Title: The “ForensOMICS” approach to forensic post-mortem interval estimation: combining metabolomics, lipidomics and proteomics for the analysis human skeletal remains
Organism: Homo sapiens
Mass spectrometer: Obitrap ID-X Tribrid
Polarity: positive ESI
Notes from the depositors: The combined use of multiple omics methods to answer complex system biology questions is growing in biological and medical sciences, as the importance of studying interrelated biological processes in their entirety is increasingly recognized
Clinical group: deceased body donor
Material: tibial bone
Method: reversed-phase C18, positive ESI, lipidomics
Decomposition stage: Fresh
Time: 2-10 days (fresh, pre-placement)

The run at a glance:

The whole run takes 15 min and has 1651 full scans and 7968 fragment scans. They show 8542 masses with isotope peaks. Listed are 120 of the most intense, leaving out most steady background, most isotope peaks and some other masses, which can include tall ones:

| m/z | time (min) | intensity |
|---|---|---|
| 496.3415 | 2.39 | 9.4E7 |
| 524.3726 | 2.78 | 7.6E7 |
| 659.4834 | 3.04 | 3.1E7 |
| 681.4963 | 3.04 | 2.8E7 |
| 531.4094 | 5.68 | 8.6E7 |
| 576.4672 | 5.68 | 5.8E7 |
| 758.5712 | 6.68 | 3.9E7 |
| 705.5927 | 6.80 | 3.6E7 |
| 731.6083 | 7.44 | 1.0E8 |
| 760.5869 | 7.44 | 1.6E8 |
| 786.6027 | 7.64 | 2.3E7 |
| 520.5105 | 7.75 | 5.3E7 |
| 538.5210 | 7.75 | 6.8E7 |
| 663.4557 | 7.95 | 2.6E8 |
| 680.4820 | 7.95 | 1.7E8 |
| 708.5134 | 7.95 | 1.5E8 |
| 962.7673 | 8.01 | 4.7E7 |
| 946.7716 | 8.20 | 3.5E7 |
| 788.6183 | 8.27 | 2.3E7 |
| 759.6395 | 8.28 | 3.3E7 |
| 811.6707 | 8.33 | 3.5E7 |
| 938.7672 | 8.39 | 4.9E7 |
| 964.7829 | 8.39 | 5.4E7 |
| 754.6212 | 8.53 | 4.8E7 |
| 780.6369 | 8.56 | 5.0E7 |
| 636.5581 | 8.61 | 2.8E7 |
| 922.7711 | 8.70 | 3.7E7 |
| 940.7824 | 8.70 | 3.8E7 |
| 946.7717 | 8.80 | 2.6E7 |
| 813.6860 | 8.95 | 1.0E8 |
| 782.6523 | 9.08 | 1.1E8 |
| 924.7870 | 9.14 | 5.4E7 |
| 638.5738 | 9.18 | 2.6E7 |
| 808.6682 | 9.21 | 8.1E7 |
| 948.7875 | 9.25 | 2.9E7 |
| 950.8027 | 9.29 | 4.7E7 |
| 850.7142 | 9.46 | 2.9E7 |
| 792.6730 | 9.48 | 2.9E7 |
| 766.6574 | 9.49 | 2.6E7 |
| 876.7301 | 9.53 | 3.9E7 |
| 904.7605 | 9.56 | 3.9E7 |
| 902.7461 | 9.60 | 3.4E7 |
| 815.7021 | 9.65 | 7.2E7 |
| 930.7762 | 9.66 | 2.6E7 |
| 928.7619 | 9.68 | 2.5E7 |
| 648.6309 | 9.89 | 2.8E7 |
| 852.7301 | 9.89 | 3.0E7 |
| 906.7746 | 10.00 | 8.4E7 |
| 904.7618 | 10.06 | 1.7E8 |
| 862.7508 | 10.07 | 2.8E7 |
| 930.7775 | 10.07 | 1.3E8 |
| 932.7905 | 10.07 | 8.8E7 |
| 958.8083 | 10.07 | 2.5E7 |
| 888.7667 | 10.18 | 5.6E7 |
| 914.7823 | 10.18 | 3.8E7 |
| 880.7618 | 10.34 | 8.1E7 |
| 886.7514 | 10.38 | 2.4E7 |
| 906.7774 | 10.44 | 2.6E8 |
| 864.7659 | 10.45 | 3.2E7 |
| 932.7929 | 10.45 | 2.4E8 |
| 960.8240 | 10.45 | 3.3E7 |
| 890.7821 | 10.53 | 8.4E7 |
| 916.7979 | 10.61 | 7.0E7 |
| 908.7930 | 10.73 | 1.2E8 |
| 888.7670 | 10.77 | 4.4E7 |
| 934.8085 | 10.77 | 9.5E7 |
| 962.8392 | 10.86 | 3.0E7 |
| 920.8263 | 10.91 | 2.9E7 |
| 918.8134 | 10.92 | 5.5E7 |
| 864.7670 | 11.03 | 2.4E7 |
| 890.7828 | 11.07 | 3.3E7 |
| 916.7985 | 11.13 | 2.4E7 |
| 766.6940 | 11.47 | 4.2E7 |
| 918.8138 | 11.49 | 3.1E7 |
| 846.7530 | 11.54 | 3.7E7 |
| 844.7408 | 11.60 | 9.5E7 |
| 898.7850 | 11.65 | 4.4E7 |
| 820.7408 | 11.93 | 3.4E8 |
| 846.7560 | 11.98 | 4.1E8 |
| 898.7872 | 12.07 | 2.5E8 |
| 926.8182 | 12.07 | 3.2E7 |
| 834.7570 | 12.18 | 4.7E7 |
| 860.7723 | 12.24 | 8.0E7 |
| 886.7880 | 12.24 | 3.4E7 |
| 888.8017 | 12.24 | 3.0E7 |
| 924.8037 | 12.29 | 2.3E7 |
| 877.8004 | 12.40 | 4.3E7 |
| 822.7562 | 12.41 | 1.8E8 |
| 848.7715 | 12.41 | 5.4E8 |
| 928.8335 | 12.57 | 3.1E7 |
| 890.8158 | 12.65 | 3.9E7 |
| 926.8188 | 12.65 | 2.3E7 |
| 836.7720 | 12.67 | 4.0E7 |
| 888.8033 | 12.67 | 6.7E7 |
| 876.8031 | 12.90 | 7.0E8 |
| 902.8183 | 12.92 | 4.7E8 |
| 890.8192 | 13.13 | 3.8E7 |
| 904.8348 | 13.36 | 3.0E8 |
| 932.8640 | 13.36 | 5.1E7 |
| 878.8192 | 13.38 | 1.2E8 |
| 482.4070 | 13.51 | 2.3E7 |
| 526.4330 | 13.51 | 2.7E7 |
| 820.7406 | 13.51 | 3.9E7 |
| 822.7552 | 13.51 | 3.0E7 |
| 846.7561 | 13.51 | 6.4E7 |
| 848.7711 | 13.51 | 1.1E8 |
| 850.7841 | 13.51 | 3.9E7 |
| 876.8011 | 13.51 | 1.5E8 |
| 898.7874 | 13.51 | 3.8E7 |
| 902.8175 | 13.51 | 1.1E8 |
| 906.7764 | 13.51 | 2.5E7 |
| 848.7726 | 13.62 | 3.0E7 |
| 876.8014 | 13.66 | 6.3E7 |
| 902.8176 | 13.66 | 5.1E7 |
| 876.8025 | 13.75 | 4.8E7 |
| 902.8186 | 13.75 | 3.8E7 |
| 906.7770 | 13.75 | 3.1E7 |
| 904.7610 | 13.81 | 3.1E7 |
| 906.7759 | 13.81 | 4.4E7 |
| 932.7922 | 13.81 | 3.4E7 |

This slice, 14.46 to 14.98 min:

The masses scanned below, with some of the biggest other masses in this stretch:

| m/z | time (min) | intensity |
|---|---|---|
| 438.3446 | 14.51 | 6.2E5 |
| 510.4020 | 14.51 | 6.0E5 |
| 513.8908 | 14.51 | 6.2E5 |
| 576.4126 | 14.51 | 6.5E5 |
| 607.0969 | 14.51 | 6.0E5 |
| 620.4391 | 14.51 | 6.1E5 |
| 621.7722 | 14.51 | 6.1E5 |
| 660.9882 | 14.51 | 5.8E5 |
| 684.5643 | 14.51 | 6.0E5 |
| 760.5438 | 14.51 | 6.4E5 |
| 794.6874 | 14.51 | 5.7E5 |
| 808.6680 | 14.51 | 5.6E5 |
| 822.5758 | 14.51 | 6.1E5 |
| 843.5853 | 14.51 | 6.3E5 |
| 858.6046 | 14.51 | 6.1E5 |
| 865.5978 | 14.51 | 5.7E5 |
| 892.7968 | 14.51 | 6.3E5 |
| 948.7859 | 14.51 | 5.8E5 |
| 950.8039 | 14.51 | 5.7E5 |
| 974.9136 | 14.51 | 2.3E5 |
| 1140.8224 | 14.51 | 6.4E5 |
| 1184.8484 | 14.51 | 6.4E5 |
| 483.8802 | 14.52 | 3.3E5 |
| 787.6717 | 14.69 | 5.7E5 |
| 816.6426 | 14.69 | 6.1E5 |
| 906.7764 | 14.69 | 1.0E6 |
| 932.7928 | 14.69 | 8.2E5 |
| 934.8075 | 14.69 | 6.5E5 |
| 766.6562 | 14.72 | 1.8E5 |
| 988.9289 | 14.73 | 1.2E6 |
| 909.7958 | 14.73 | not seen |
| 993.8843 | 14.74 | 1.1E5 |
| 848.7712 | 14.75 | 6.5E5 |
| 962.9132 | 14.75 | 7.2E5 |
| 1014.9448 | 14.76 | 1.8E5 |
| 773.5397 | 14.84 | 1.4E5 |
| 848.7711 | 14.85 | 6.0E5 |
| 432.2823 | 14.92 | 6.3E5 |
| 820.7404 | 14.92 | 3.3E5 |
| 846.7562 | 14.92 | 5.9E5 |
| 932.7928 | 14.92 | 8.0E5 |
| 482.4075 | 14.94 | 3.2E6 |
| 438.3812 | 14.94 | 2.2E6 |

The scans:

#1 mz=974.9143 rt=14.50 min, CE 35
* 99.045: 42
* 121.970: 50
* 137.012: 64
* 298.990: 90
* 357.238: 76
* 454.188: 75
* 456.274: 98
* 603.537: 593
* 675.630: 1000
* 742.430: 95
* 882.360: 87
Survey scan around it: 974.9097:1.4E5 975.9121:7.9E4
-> Level 3: TG 59:2 | C62H116O6 | [M+NH4]+. Sum composition; the individual chains are not resolved.
Peak formulas, by exact mass: 675.630: C44H83O4+ | 603.537: C39H71O4+

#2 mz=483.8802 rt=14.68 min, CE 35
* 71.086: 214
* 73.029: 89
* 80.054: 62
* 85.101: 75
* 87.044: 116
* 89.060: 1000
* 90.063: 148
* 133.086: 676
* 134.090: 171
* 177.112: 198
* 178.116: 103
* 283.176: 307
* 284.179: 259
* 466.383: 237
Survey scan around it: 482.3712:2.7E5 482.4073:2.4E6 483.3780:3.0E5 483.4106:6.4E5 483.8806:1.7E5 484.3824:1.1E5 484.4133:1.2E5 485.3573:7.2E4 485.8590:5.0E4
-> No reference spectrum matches. Formula: undetermined. Small ions: 133.086 C6H13O3+, 89.060 C4H9O2+, 87.044 C4H7O2+, 85.101 C6H13+, 73.029 C3H5O2+, 71.086 C5H11+. The spectrum may be mixed.

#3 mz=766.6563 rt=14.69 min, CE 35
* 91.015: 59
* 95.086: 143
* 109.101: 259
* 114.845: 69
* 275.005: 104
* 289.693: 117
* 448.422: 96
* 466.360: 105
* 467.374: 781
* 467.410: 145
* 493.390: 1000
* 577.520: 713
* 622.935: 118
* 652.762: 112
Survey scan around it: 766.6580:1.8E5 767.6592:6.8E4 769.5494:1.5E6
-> Best ion formula, uncertain: C46H88NO7+.
Peak formulas, by exact mass: 577.520: C37H69O4+ | 493.390: C30H53O5+ | 467.410: C29H55O4+ | 467.374: C28H51O5+ | 109.101: C8H13+ | 95.086: C7H11+

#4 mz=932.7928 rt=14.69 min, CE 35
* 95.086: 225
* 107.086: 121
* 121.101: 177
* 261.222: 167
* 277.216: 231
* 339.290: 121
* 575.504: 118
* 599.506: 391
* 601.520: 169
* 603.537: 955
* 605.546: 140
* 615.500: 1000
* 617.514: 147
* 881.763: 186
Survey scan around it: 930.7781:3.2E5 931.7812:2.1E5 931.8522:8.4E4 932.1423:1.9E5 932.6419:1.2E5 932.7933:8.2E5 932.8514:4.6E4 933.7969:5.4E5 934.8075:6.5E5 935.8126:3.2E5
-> Likely formula C57H102O8 ([M+NH4]+, ion C57H106NO8+). Likely class: Glycerolipids.
Peak formulas, by exact mass: 617.514: C39H69O5+ | 615.500: C39H67O5+ | 603.537: C39H71O4+ | 601.520: C39H69O4+ | 599.506: C39H67O4+ | 575.504: C37H67O4+ | 339.290: C21H39O3+ | 277.216: C18H29O2+ | 261.222: C18H29O+ | 107.086: C8H11+ | 95.086: C7H11+

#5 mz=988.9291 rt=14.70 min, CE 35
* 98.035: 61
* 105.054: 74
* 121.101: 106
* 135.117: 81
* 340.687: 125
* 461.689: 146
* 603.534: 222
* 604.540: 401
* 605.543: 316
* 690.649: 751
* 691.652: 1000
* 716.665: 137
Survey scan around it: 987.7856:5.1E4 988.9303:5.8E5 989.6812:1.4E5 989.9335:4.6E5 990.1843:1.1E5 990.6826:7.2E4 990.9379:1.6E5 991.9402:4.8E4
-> Ion formula C63H122NO6+; adduct and structure open.

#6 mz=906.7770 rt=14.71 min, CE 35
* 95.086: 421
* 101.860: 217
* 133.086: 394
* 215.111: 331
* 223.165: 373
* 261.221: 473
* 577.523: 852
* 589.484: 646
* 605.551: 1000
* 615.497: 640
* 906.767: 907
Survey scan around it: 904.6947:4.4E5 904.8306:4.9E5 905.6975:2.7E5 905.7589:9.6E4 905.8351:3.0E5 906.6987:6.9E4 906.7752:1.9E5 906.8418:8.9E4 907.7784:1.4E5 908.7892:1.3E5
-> Best ion formula, uncertain: C55H104NO8+.
Peak formulas, by exact mass: 906.767: precursor | 605.551: C39H73O4+ | 589.484: C37H65O5+ | 261.221: C18H29O+ | 95.086: C7H11+

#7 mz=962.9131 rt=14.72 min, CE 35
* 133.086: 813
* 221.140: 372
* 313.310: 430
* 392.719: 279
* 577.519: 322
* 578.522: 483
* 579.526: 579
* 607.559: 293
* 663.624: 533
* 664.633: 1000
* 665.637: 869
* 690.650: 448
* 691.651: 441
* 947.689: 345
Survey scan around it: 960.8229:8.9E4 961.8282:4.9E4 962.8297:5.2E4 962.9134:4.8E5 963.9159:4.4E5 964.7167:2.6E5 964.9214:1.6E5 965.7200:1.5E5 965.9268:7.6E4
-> Ion formula C61H120NO6+; adduct and structure open.

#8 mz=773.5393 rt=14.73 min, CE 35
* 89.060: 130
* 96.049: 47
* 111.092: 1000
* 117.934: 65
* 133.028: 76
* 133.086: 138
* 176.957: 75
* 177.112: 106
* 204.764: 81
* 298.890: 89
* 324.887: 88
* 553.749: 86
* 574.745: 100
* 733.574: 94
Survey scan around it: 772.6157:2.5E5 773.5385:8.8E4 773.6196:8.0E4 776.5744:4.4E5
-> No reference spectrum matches. Formula: undetermined. Small ions: 133.086 C6H13O3+, 111.092 C6H11N2+, 89.060 C4H9O2+.

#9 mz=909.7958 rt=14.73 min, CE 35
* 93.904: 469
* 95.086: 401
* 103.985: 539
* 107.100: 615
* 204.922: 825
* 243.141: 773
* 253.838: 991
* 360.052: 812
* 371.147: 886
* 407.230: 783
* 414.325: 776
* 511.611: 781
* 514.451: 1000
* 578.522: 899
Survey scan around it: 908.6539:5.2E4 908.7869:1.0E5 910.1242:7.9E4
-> Best ion formula, uncertain: C59H105O6+. This ion alone may not settle the call. Much of the strong signal is not assigned to this ion.

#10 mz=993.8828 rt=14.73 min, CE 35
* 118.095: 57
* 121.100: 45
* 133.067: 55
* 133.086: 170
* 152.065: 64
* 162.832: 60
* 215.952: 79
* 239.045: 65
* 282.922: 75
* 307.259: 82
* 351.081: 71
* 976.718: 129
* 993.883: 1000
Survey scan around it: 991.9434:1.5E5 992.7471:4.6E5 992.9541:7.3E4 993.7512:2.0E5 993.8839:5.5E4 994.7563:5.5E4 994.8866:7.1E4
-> Ion formula C63H118NaO6+; adduct and structure open. This ion alone may not settle the call. The spectrum may be mixed.

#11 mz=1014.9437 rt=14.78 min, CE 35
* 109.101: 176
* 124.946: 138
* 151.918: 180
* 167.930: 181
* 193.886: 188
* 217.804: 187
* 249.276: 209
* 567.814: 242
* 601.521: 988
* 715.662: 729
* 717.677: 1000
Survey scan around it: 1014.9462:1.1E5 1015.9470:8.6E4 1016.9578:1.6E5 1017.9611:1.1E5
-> [M+NH4]+ of TG 62:3, C65H120O6 (rule-based lipid annotation).
Peak formulas, by exact mass: 717.677: C47H89O4+ | 715.662: C47H87O4+ | 601.521: C39H69O4+ | 109.101: C8H13+

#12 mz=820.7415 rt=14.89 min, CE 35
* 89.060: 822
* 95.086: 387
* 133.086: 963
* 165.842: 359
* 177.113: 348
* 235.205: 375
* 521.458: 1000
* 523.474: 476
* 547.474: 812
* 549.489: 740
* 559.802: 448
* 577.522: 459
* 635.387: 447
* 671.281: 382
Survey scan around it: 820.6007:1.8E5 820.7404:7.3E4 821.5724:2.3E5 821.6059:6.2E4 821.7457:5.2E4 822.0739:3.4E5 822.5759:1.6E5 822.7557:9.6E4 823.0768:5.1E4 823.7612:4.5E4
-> Likely formula C51H94O6 ([M+NH4]+, ion C51H98NO6+). Likely class: Glycerolipids.
Peak formulas, by exact mass: 577.522: C37H69O4+ | 549.489: C35H65O4+ | 547.474: C35H63O4+ | 523.474: C33H63O4+ | 521.458: C33H61O4+ | 235.205: C16H27O+ | 95.086: C7H11+

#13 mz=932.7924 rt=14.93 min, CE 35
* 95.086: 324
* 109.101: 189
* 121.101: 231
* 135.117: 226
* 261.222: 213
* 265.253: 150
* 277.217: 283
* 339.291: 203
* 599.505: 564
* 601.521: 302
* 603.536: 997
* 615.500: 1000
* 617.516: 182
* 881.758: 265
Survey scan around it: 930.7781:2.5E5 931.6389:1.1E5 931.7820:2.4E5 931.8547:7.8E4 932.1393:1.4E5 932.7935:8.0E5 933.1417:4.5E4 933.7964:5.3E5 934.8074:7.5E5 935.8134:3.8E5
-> Ion formula C57H106NO8+; adduct and structure open. Likely class: Glycerolipids.
Peak formulas, by exact mass: 617.516: C39H69O5+ | 615.500: C39H67O5+ | 603.536: C39H71O4+ | 601.521: C39H69O4+ | 599.505: C39H67O4+ | 339.291: C24H37N+• | 277.217: C18H29O2+ | 265.253: C18H33O+ | 261.222: C18H29O+ | 109.101: C8H13+ | 95.086: C7H11+

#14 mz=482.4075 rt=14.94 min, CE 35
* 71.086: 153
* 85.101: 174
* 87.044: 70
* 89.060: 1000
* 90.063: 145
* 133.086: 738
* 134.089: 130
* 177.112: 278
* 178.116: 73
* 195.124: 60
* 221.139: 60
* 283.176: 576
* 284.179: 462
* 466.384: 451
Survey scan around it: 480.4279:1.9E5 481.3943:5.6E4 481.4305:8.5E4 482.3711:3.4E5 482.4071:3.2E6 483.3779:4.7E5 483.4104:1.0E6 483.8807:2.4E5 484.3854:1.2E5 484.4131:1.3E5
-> Likely formula C25H52O7 ([M+NH4]+, ion C25H56NO7+). Likely class: Organooxygen compounds.
Peak formulas, by exact mass: 283.176: C12H27O7+ | 195.124: C8H19O5+ | 87.044: C4H7O2+ | 85.101: C6H13+ | 71.086: C5H11+

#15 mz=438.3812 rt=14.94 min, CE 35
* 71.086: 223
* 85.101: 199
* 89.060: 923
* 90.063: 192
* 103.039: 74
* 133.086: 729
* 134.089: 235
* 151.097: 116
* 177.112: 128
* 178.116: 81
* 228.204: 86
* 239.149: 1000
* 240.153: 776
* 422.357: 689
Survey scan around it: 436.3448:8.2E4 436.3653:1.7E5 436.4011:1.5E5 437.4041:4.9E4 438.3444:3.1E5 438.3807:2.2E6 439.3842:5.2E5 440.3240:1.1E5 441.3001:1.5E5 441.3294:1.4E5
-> Likely formula C23H48O6 ([M+NH4]+, ion C23H52NO6+). Likely class: Organooxygen compounds.
Ranked candidates for C23H48O6 [M+NH4]+: 2-[2-[2-[2-(2-tridecoxyethoxy)ethoxy]ethoxy]ethoxy]ethanol, CCCCCCCCCCCCCOCCOCCOCCOCCOCCO, p=0.13 | CCCCCCCCCCCC(C)OCCOCCOCCOCCOCCO (in silico), p=0.08 | CCCCCCCC(CCCCC)OCCOCCOCCOCCOCCO, p=0.03 | none of these, p=0.76
Peak formulas, by exact mass: 239.149: C10H23O6+ | 151.097: C6H15O4+ | 103.039: C4H7O3+ | 85.101: C6H13+ | 71.086: C5H11+

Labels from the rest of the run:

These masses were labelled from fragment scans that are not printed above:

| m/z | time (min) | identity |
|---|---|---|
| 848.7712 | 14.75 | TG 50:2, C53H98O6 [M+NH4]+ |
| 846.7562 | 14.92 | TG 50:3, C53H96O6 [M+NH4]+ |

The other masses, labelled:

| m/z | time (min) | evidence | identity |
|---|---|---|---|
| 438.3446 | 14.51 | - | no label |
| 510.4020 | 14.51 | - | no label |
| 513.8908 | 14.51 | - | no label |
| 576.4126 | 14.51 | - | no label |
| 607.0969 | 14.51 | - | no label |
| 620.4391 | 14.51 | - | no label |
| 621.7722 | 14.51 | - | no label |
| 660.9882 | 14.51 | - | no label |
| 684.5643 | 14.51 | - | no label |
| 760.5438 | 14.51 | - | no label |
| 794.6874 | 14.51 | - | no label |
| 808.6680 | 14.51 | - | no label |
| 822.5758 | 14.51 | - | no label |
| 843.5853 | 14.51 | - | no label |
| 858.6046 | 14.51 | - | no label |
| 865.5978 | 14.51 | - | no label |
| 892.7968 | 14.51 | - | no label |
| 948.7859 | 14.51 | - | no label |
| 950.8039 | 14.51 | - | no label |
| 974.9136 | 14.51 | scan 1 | TG 59:2, C62H116O6 [M+NH4]+ |
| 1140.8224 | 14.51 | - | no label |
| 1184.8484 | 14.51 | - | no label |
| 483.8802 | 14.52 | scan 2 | no label |
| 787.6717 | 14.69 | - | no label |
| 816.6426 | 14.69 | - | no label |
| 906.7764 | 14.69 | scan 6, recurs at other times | tentatively C55H104NO8+ (perhaps background, or a peak's tail) |
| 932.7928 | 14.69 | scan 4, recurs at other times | probably C57H102O8 [M+NH4]+ (perhaps background, or a peak's tail) |
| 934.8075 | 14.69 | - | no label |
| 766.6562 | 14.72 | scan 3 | tentatively C46H88NO7+ |
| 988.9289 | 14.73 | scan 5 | probably C63H122NO6+ |
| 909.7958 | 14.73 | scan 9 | tentatively C59H105O6+ (the spectrum may be mixed) (not in the survey scan, so doubtful) |
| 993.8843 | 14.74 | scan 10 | probably C63H118NaO6+ (the spectrum may be mixed) |
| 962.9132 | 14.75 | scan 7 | probably C61H120NO6+ |
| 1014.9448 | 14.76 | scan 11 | TG 62:3, C65H120O6 [M+NH4]+ |
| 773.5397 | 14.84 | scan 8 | no label |
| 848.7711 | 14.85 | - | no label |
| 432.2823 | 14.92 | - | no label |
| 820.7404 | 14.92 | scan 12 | probably C51H94O6 [M+NH4]+ |
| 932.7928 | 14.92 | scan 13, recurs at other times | C57H106NO8+ (perhaps background, or a peak's tail) |
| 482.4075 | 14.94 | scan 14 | probably C25H52O7 [M+NH4]+ |
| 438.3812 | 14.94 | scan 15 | probably C23H48O6 [M+NH4]+ |